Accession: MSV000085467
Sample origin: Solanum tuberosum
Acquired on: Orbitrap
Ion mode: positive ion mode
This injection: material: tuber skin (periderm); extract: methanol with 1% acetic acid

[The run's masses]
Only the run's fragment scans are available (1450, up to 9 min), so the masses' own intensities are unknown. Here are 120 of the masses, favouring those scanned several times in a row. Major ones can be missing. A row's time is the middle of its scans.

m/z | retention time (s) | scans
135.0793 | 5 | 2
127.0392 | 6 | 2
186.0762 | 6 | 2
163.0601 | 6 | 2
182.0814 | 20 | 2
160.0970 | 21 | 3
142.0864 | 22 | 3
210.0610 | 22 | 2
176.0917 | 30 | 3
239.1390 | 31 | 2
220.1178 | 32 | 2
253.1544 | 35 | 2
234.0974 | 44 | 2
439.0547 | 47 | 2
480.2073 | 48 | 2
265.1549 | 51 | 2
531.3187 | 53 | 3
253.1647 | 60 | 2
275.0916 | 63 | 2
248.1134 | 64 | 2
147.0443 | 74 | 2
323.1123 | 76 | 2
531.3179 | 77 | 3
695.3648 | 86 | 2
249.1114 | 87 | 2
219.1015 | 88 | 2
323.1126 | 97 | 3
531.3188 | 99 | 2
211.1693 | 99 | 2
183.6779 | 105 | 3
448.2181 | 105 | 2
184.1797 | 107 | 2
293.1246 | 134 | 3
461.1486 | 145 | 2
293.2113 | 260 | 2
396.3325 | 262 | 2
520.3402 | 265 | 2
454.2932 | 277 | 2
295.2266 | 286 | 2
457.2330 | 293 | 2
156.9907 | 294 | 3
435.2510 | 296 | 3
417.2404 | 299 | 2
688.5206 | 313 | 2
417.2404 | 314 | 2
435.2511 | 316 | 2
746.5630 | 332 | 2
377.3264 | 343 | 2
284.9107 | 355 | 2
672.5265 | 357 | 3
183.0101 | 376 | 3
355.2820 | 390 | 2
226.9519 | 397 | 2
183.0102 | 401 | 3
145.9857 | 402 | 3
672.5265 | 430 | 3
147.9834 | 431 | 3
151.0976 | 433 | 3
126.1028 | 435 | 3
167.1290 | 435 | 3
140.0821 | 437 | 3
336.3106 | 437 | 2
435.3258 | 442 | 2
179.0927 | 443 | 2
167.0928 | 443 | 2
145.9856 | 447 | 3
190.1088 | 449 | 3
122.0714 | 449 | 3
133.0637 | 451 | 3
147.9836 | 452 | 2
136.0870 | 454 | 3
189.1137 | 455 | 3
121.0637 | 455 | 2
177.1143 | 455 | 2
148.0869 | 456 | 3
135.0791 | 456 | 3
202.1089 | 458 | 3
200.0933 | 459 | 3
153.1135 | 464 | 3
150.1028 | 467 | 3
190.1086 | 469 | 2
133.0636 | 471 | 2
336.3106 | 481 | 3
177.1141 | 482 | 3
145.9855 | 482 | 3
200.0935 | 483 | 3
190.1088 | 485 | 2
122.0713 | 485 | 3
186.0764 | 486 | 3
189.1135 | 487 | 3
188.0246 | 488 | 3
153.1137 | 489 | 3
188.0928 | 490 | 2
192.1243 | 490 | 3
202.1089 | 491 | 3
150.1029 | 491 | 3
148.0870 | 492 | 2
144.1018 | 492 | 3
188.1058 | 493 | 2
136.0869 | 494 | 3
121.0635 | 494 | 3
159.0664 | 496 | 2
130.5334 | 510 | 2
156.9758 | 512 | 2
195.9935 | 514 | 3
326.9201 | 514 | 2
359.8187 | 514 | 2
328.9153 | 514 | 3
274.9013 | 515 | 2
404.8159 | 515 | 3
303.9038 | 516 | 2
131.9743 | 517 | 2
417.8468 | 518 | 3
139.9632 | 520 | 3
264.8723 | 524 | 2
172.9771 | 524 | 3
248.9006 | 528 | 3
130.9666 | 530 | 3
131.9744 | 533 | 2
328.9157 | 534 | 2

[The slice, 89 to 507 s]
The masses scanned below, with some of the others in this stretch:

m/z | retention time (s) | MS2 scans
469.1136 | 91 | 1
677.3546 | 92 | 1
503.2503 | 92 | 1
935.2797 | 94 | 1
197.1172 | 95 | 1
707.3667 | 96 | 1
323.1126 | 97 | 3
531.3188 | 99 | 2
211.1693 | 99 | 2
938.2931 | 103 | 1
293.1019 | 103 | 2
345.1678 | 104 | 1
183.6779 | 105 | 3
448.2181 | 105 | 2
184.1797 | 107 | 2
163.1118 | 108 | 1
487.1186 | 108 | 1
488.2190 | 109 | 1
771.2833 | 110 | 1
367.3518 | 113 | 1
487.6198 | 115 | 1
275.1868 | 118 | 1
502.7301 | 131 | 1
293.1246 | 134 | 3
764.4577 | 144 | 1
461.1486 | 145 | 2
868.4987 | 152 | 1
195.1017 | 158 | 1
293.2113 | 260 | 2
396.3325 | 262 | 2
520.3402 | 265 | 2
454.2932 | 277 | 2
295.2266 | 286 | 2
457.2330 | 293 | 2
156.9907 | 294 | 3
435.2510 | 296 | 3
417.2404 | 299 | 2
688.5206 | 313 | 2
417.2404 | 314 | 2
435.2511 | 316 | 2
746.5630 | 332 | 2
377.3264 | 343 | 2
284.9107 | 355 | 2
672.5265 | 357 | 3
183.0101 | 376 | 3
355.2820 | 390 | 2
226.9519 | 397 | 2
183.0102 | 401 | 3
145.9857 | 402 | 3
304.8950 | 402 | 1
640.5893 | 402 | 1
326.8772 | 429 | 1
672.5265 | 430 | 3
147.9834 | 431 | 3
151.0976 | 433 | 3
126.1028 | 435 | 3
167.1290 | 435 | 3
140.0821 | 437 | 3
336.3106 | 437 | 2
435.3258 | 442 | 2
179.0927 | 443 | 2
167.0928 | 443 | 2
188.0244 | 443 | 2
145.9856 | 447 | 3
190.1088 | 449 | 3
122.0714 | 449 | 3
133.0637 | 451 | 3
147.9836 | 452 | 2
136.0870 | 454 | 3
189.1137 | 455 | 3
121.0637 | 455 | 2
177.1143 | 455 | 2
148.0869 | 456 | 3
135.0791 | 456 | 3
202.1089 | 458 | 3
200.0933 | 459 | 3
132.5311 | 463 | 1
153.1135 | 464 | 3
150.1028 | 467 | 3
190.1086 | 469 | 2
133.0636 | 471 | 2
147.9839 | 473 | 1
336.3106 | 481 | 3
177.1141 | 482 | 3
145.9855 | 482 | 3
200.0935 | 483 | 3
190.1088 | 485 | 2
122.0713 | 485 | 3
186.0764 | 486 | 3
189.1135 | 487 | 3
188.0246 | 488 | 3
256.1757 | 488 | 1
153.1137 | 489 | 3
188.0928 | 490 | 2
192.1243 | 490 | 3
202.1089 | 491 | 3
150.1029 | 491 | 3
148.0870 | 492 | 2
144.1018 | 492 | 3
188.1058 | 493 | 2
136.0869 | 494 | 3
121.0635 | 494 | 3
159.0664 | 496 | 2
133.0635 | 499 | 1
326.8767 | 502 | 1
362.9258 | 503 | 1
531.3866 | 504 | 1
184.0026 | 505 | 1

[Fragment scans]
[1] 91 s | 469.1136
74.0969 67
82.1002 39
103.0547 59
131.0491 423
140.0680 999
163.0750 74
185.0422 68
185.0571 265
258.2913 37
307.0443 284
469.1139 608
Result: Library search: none. No confident formula. Low-mass fragments fit 103.0547 C8H7+, 74.0969 C4H12N+.

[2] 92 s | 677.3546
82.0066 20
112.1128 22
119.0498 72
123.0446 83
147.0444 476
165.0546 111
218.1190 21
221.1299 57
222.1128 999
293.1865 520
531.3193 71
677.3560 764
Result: Ion C37H49N4O8+, likely [M+H]+ of C37H48N4O8; structure open. Likely class: Phenols.
Annotated peaks: 119.0498: C8H7O+ | 123.0446: C7H7O2+ | 147.0444: C9H7O2+ | 165.0546: C9H9O3+ | 221.1299: C12H17N2O2+ | 222.1128: C12H16NO3+ | 293.1865: C16H25N2O3+ | 531.3193: C28H43N4O6+ | 677.3560: C37H49N4O8+ precursor

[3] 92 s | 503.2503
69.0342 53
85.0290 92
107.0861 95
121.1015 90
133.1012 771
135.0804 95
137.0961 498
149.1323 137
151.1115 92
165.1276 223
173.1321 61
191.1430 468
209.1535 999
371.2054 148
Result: Ion C24H39O11+, likely [M+H]+ of C24H38O11; structure open.
Candidates for C24H38O11 [M+H]+, with the chance of each: Eriojaposide A, CC1=CC(=O)CC(C)(C)C1C=CC(C)OC1OC(COC2OCC(O)C(O)C2O)C(O)C(O)C1O 27% | CC1=CC(=O)CC(C)(C)C1C=CC(C)OC1OC(COC2OC(CO)C(O)C2O)C(O)C(O)C1O 10% | 3-Oxo-alpha-ionol 9-[apiosyl-(1->6)-glucoside], CC1=CC(=O)CC(C)(C)C1C=CC(C)OC1OC(COC2OCC(O)(CO)C2O)C(O)C(O)C1O 8% | none of these 55%
Annotated peaks: 69.0342: C4H5O+ | 85.0290: C4H5O2+ | 107.0861: C8H11+ | 121.1015: C9H13+ | 133.1012: C10H13+ | 135.0804: C9H11O+ | 137.0961: C9H13O+ | 149.1323: C11H17+ | 151.1115: C10H15O+ | 165.1276: C11H17O+ | 173.1321: C13H17+ | 191.1430: C13H19O+ | 209.1535: C13H21O2+

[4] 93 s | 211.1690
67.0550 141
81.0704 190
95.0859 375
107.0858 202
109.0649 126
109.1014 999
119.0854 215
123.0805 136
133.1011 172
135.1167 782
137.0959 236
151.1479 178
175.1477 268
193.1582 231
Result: The ion is C13H23O2+.
Annotated peaks: 67.0550: C5H7+ | 81.0704: C6H9+ | 95.0859: C7H11+ | 107.0858: C8H11+ | 109.0649: C7H9O+ | 109.1014: C8H13+ | 123.0805: C8H11O+ loss of C5H12O | 133.1011: C10H13+ | 135.1167: C10H15+ loss of C3H8O2 | 137.0959: C9H13O+ loss of C4H10O | 151.1479: C11H19+ loss of C2H4O2 | 175.1477: C13H19+ loss of 2 H2O | 193.1582: C13H21O+ loss of H2O

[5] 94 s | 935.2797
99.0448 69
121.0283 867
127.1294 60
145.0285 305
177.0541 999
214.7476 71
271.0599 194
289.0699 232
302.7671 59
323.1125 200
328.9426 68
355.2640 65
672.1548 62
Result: Ion C43H51O23+, likely [M+H]+ of C43H50O23; structure open.
Candidates for C43H50O23 [M+H]+, with the chance of each: COc1cc(C=CC(=O)OC2C(C)OC(OCC3OC(OC4=C(c5ccc(O)c(O)c5)OC5=CC(O)C=C(OC6OC(CO)C(O)C(O)C6O)C5=C4)C(O)C(O)C3O)C(O)C2O)ccc1O (in silico) 16% | none of these 84%
Annotated peaks: 99.0448: C5H7O2+ | 121.0283: C7H5O2+ | 145.0285: C9H5O2+ | 177.0541: C10H9O3+ | 271.0599: C15H11O5+ | 289.0699: C15H13O6+ | 323.1125: C16H19O7+ | 355.2640: C24H35O2+

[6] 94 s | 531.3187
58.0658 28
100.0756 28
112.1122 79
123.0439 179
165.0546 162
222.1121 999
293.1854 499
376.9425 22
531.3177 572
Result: Kukoamine A, C28H42N4O6, [M+H]+, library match (level 2). SMILES O=C(CCc1ccc(O)c(O)c1)NCCCNCCCCNCCCNC(=O)CCc1ccc(O)c(O)c1 The spectrum does not separate it from Kukoamine B (NCCCN(CCCCNCCCNC(=O)CCc1ccc(O)c(O)c1)C(=O)CCc1ccc(O)c(O)c1).
Annotated peaks: 58.0658: C3H8N+ | 100.0756: C5H10NO+ | 112.1122: C7H14N+ | 123.0439: C7H7O2+ | 165.0546: C9H9O3+ | 293.1854: C16H25N2O3+ | 531.3177: C28H43N4O6+ precursor

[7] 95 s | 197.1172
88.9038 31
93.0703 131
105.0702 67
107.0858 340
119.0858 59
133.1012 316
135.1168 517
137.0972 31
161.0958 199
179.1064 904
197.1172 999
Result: C11H16O3, seen as [M+H]+. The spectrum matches Loliolide, CC1(C)CC(O)CC2(C)OC(=O)C=C12 (MSI level 2).
Annotated peaks: 93.0703: C7H9+ | 105.0702: C8H9+ loss of C3H8O3 | 107.0858: C8H11+ loss of C3H6O3 | 119.0858: C9H11+ loss of C2H6O3 | 133.1012: C10H13+ loss of CH2O2 + H2O | 135.1168: C10H15+ loss of CH2O3 | 137.0972: C9H13O+ loss of C2H4O2 | 161.0958: C11H13O+ loss of 2 H2O | 179.1064: C11H15O2+ loss of H2O | 197.1172: C11H17O3+ precursor

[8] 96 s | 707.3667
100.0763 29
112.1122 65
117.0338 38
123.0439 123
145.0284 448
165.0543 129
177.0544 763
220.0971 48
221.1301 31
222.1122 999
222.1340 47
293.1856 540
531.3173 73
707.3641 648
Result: Ion C38H51N4O9+, likely [M+H]+ of C38H50N4O9; structure open.
Candidates for C38H50N4O9 [M+H]+, with the chance of each: COc1cc(C=CC(=O)N(CCCCNCCCNC(=O)CCc2ccc(O)c(O)c2)CCCNC(=O)CCc2ccc(O)c(O)c2)ccc1O (in silico) 8% | COc1cc(C=CC(=O)NCCCN(CCCCNCCCNC(=O)CCc2ccc(O)c(O)c2)C(=O)CCc2ccc(O)c(O)c2)ccc1O (in silico) 5% | none of these 87%
Annotated peaks: 112.1122: C7H14N+ | 123.0439: C7H7O2+ | 145.0284: C9H5O2+ | 165.0543: C9H9O3+ | 177.0544: C10H9O3+ | 220.0971: C12H14NO3+ | 222.1122: C12H16NO3+ | 222.1340: C9H20NO5+ | 293.1856: C16H25N2O3+ | 531.3173: C28H43N4O6+ | 707.3641: C38H51N4O9+ precursor

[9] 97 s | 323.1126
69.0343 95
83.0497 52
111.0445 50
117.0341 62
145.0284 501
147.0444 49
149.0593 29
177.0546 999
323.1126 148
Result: The ion is C16H19O7+.
Annotated peaks: 69.0343: C4H5O+ | 83.0497: C5H7O+ | 111.0445: C6H7O2+ | 117.0341: C8H5O+ | 145.0284: C9H5O2+ | 147.0444: C9H7O2+ | 177.0546: C10H9O3+ | 323.1126: C16H19O7+ precursor

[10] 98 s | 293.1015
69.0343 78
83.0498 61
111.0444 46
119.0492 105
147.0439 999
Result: The ion is C15H17O6+.
Annotated peaks: 69.0343: C4H5O+ | 83.0498: C5H7O+ | 111.0444: C6H7O2+ | 119.0492: C8H7O+ | 147.0439: C9H7O2+

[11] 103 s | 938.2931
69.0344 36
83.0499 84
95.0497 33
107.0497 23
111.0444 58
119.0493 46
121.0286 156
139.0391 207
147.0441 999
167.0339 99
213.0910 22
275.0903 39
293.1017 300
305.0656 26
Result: Ion formula probably C42H52NO23+.
Candidates for C42H48O23 [M+NH4]+, with the chance of each: CC1OC(OCC2OC(OC3=Cc4c(cc(O)cc4OC4OC(CO)C(O)C(O)C4O)OC3c3cc(O)c(O)c(O)c3)C(O)C(O)C2O)C(O)C(O)C1OC(=O)C=Cc1ccc(O)cc1 15% | CC1OC(OCC2OC(OC3=Cc4c(cc(O)cc4OC4OC(CO)C(O)C(O)C4O)OC3c3cc(O)c(O)c(O)c3)C(O)C(O)C2O)C(O)C(OC(=O)C=Cc2ccc(O)cc2)C1O 6% | CC1OC(OCC2OC(OC3=Cc4c(cc(O)cc4OC4OC(COC(=O)C=Cc5ccc(O)cc5)C(O)C(O)C4O)OC3c3cc(O)c(O)c(O)c3)C(O)C(O)C2O)C(O)C(O)C1O 4% | none of these 75%
Annotated peaks: 83.0499: C5H7O+ | 111.0444: C6H7O2+ | 119.0493: C8H7O+ | 121.0286: C7H5O2+ | 139.0391: C7H7O3+ | 147.0441: C9H7O2+ | 167.0339: C8H7O4+ | 293.1017: C15H17O6+

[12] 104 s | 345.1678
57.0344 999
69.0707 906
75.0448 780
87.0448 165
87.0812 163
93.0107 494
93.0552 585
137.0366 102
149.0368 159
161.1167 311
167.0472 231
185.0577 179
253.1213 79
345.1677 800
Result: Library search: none. Candidate ion formulas, none certain: C13H30O8P+, score 0.30. Low-mass fragments fit 93.0552 C3H9O3+, 87.0812 C5H11O+, 87.0448 C4H7O2+, 75.0448 C3H7O2+, 69.0707 C5H9+, 57.0344 C3H5O+.

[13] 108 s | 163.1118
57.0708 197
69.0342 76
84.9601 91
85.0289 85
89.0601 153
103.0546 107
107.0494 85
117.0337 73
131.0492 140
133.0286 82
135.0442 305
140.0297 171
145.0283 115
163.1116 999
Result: Ion formula probably C11H15O+.

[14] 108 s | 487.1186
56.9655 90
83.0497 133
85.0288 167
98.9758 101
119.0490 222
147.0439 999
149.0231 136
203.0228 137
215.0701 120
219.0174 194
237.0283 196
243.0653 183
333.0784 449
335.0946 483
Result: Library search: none. No confident formula. Low-mass fragments fit 85.0288 C4H5O2+, 83.0497 C5H7O+.

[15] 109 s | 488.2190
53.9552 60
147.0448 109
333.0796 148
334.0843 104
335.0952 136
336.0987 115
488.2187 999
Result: Ion C21H36NaO11+, likely [M+Na]+ of C21H36O11; structure open. The selected precursor is its M+1 isotope peak.

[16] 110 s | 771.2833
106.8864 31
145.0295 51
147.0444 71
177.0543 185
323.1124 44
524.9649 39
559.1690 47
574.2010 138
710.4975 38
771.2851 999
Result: Ion C37H48NaO16+, likely [M+Na]+ of C37H48O16; structure open. Another ion of the same compound would help confirm this.
Annotated peaks: 145.0295: C9H5O2+ | 147.0444: C9H7O2+ | 177.0543: C10H9O3+ | 559.1690: C24H31O15+ | 771.2851: C37H48NaO16+ precursor

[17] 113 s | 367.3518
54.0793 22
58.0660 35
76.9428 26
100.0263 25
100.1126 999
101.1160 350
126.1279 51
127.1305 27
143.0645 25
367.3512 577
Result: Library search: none. No confident formula. Low-mass fragments fit 126.1279 C8H16N+, 100.1126 C6H14N+.

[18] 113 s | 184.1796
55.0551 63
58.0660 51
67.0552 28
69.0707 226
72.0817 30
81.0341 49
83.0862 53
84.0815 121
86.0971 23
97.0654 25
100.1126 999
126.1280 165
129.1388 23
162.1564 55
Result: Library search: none. No confident formula. Low-mass fragments fit 126.1280 C8H16N+, 100.1126 C6H14N+, 84.0815 C5H10N+, 83.0862 C6H11+.

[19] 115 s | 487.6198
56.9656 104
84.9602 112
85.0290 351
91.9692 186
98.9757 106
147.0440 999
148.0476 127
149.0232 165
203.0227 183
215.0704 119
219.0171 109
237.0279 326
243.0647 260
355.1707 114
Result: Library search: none. No confident formula. Low-mass fragments fit 85.0290 C4H5O2+.

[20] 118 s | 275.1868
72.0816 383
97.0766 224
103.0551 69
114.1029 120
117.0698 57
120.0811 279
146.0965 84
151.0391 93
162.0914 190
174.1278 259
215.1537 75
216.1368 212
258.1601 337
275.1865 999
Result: Ion formula probably C15H23N4O+. This spectrum alone may not be enough to confirm it.
Candidates for C15H22N4O [M+H]+, with the chance of each: CNC(=N)NCCCCNC(=O)C=Cc1ccccc1 (in silico) 10% | none of these 90%
Annotated peaks: 72.0816: C4H10N+ | 97.0766: C5H9N2+ | 103.0551: C8H7+ | 114.1029: C5H12N3+ | 117.0698: C9H9+ | 120.0811: C8H10N+ | 146.0965: C10H12N+ | 162.0914: C10H12NO+ | 174.1278: C12H16N+ | 215.1537: C14H19N2+ loss of CH4N2O | 216.1368: C12H16N4+• | 258.1601: C15H20N3O+ loss of NH3 | 275.1865: C15H23N4O+ precursor

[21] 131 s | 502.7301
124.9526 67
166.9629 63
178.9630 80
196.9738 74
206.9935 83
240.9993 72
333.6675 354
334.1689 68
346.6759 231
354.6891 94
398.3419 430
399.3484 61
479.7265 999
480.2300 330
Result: Likely inorganic or metal-containing ion.

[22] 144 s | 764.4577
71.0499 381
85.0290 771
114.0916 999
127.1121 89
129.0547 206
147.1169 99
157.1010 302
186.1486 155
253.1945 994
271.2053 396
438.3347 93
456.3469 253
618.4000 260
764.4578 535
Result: Ion C41H66NO12+, likely [M+H]+ of C41H65NO12; structure open.
Candidates for C41H65NO12 [M+H]+, with the chance of each: CC(=O)N1CC(C)CCC12OC1CC3C4CC=C5CC(OC6OC(CO)C(OC7OC(C)C(O)C(O)C7O)C(O)C6O)CCC5(C)C4CCC3(C)C1C2C (in silico) 8% | CC(=O)N1CC(C)CCC12OC1CC3C4CC=C5CC(OC6OC(CO)C(O)C(O)C6OC6OC(C)C(O)C(O)C6O)CCC5(C)C4CCC3(C)C1C2C (in silico) 7% | none of these 85%
Annotated peaks: 71.0499: C4H7O+ | 85.0290: C4H5O2+ | 114.0916: C6H12NO+ | 127.1121: C8H15O+ | 129.0547: C6H9O3+ | 147.1169: C11H15+ | 157.1010: C12H13+ | 186.1486: C10H20NO2+ | 253.1945: C19H25+ | 271.2053: C19H27O+ | 456.3469: C29H46NO3+ | 618.4000: C35H56NO8+ | 764.4578: C41H66NO12+ precursor

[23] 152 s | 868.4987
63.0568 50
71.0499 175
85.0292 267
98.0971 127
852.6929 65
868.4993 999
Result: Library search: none. No confident formula. Low-mass fragments fit 98.0971 C6H12N+, 85.0292 C4H5O2+, 71.0499 C4H7O+.

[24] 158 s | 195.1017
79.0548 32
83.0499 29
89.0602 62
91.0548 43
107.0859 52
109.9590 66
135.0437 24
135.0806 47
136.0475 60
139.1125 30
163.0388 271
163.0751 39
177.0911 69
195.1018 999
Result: Ion formula probably C11H15O3+.
Annotated peaks: 79.0548: C6H7+ | 83.0499: C5H7O+ | 91.0548: C7H7+ | 107.0859: C8H11+ loss of C3H4O3 | 135.0437: C8H7O2+ loss of C3H8O | 135.0806: C9H11O+ loss of C2H4O2 | 139.1125: C9H15O+ loss of C2O2 | 163.0751: C10H11O2+ loss of CH4O | 177.0911: C11H13O2+ loss of H2O | 195.1018: C11H15O3+ precursor

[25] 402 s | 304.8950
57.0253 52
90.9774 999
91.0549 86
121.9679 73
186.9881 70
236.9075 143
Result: Likely inorganic or metal-containing ion. This scan alone may not settle the call.

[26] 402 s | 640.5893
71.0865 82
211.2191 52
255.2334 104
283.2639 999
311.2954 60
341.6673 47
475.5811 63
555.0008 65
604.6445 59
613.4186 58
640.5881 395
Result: Ion formula probably C39H78NO5+.
Annotated peaks: 71.0865: C5H11+ | 255.2334: C16H31O2+ | 283.2639: C18H35O2+ | 311.2954: C20H39O2+ | 640.5881: C39H78NO5+ precursor

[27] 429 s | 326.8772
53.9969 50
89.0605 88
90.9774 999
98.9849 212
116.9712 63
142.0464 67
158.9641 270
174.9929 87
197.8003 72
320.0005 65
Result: Likely inorganic or metal-containing ion.

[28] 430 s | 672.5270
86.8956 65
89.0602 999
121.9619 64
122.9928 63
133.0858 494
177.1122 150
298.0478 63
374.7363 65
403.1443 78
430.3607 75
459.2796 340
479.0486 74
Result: Ion C34H74NO11+, likely [M+NH4]+ of C34H70O11; structure open.
Candidates for C34H70O11 [M+NH4]+, with the chance of each: CCCCCCCCCCCCCCOCCOCCOCCOCCOCCOCCOCCOCCOCCOCCO 28% | CCCCCCCCCCCCC(C)OCCOCCOCCOCCOCCOCCOCCOCCOCCOCCO (in silico) 5% | none of these 67%
Annotated peaks: 89.0602: C4H9O2+ | 133.0858: C6H13O3+ | 177.1122: C8H17O4+ | 459.2796: C20H43O11+

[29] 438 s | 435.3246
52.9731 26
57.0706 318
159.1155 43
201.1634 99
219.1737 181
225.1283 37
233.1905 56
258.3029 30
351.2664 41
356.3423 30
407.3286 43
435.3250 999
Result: Ion formula probably C30H43O2+. This scan alone may not settle the call.
Annotated peaks: 57.0706: C4H9+ | 201.1634: C15H21+ | 225.1283: C16H17O+ | 233.1905: C16H25O+ | 435.3250: C30H43O2+ precursor

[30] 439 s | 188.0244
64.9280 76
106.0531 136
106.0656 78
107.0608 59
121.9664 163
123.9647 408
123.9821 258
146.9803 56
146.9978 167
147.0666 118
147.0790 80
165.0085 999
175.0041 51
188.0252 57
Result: Probably not a sample metabolite as such: iron adduct ion, FeC5H12N2O2+.

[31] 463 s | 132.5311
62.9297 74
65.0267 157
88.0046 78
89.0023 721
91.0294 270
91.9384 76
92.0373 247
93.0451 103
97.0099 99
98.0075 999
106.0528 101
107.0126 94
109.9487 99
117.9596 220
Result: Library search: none. No confident formula.

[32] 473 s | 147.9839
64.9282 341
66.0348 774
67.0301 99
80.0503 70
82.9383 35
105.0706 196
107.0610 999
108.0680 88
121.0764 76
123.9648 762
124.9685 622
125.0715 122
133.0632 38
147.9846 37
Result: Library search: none. No confident formula.

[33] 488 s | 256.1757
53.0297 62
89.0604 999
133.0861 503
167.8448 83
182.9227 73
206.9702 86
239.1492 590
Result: [M+NH4]+ of C10H22O6, probably pentaethylene glycol, OCCOCCOCCOCCOCCO. Likely class: Organooxygen compounds.
Candidates for C10H22O6 [M+NH4]+, with the chance of each: pentaethylene glycol, OCCOCCOCCOCCOCCO 89% | none of these 11%
Annotated peaks: 89.0604: C4H9O2+ | 133.0861: C6H13O3+ | 239.1492: C10H23O6+ loss of NH3

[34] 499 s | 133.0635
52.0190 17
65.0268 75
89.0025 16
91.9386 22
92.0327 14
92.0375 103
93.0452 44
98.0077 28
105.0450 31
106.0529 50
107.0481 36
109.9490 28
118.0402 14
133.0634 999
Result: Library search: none. No confident formula. Mass differences fit HCN to 106.0529. Low-mass fragments fit 118.0402 C6H4N3+, 105.0450 C6H5N2+, 93.0452 C5H5N2+.

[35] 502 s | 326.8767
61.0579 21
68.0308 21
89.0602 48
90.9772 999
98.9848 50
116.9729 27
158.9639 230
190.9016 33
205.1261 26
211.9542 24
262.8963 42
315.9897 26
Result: Likely inorganic or metal-containing ion.

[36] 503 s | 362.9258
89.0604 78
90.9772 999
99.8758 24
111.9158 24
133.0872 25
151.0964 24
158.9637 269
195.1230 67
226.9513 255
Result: Likely salt cluster ion.

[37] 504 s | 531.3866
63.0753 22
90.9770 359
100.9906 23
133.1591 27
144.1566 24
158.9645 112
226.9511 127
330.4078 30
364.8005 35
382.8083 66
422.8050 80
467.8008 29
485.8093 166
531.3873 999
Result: The ion is C27H56NaO8+. Another ion of the same compound would help confirm this.

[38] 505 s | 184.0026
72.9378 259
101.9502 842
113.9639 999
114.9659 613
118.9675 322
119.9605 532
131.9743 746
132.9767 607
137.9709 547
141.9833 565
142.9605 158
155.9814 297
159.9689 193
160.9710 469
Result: Likely inorganic or metal-containing ion.

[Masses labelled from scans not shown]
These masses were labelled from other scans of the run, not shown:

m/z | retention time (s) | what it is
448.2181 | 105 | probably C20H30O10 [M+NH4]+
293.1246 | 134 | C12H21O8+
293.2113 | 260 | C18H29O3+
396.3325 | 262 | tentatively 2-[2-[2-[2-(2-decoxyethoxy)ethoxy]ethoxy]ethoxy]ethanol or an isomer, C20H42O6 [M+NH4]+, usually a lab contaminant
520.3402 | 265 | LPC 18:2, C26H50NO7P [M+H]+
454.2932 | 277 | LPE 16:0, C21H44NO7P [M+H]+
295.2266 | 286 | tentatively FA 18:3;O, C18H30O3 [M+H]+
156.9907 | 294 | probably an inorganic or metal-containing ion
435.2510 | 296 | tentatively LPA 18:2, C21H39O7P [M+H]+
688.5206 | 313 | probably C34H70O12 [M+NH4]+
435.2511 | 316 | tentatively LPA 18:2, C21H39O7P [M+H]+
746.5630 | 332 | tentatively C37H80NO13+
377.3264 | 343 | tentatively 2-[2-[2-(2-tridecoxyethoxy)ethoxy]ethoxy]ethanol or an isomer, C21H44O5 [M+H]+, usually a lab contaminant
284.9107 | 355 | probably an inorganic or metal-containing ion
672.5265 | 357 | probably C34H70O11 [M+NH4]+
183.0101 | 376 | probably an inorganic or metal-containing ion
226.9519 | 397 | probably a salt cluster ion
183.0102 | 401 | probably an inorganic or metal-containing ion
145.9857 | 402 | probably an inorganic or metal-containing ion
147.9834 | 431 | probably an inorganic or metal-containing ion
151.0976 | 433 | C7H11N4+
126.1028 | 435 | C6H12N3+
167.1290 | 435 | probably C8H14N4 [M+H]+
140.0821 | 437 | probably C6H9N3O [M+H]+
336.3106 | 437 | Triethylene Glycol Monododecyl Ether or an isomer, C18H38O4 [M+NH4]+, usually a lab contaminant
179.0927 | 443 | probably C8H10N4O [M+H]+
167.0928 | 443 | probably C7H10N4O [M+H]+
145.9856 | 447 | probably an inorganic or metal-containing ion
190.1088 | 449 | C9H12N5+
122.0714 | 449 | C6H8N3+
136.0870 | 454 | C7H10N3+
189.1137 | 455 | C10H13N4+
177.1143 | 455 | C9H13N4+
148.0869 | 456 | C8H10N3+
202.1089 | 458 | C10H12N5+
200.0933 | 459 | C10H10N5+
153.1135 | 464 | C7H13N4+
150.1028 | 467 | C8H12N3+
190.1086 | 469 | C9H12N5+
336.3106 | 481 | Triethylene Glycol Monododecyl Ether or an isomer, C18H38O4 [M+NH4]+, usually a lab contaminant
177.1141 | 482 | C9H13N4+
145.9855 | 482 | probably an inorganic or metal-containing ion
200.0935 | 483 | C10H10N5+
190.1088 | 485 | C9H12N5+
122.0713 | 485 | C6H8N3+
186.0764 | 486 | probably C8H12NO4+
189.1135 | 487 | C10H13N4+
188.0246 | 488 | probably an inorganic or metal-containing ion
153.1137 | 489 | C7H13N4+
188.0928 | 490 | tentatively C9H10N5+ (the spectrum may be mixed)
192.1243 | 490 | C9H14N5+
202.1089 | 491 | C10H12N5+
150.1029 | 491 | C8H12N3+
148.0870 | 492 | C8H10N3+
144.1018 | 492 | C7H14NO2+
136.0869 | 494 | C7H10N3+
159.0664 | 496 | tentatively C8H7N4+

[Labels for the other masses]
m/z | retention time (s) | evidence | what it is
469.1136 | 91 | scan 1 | unassigned
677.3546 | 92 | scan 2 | probably C37H48N4O8 [M+H]+
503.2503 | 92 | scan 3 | probably C24H38O11 [M+H]+
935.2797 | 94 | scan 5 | probably C43H50O23 [M+H]+
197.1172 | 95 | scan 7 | putatively Loliolide, C11H16O3 [M+H]+
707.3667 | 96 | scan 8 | probably C38H50N4O9 [M+H]+
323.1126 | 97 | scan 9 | C16H19O7+
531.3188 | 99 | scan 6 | putatively Kukoamine A or an isomer, C28H42N4O6 [M+H]+
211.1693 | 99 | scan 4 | C13H23O2+
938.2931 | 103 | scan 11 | tentatively C42H52NO23+
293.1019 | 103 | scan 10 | C15H17O6+
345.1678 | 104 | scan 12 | unassigned
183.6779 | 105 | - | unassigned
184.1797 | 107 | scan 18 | unassigned
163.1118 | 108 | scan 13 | tentatively C11H15O+
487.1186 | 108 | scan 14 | unassigned
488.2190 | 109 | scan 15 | perhaps an isotope peak of C21H36NaO11+
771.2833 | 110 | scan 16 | probably C37H48O16 [M+Na]+
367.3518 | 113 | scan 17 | unassigned
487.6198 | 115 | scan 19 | unassigned
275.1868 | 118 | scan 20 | tentatively C15H23N4O+
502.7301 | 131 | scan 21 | probably an inorganic or metal-containing ion
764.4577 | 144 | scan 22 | probably C41H65NO12 [M+H]+
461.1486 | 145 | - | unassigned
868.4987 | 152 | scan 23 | unassigned
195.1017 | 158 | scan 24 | tentatively C11H15O3+
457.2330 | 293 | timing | probably [M+Na]+ of the molecule that gives 435.2510 (tentatively LPA 18:2)
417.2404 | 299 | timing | probably [M+H-H2O]+ of the molecule that gives 435.2510 (tentatively LPA 18:2)
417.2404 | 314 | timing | probably [M+H-H2O]+ of the molecule that gives 435.2511 (tentatively LPA 18:2)
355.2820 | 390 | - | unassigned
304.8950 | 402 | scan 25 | probably an inorganic or metal-containing ion
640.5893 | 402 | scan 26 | tentatively C39H78NO5+
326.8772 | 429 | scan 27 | probably an inorganic or metal-containing ion
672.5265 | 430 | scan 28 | probably C34H70O11 [M+NH4]+
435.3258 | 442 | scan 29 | tentatively C30H43O2+
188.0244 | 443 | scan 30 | probably an iron adduct ion
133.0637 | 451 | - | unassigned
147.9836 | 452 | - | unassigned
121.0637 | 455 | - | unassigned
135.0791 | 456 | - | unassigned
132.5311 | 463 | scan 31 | unassigned
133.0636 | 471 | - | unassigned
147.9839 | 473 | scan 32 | unassigned
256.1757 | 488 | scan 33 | likely pentaethylene glycol, C10H22O6 [M+NH4]+, usually a lab contaminant
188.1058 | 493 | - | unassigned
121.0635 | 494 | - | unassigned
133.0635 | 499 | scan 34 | unassigned
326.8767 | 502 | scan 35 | probably an inorganic or metal-containing ion
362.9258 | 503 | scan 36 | probably a salt cluster ion
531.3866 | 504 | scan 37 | probably C27H56NaO8+
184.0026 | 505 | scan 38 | probably an inorganic or metal-containing ion

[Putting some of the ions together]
- At 296 s, 3 masses probably come from one molecule, tentatively LPA 18:2 (C21H39O7P): 435.2510 [M+H]+, 457.2330 [M+Na]+ and 417.2404 [M+H-H2O]+.
- At 316 s, 2 masses probably come from one molecule, tentatively LPA 18:2 (C21H39O7P): 435.2511 [M+H]+ and 417.2404 [M+H-H2O]+.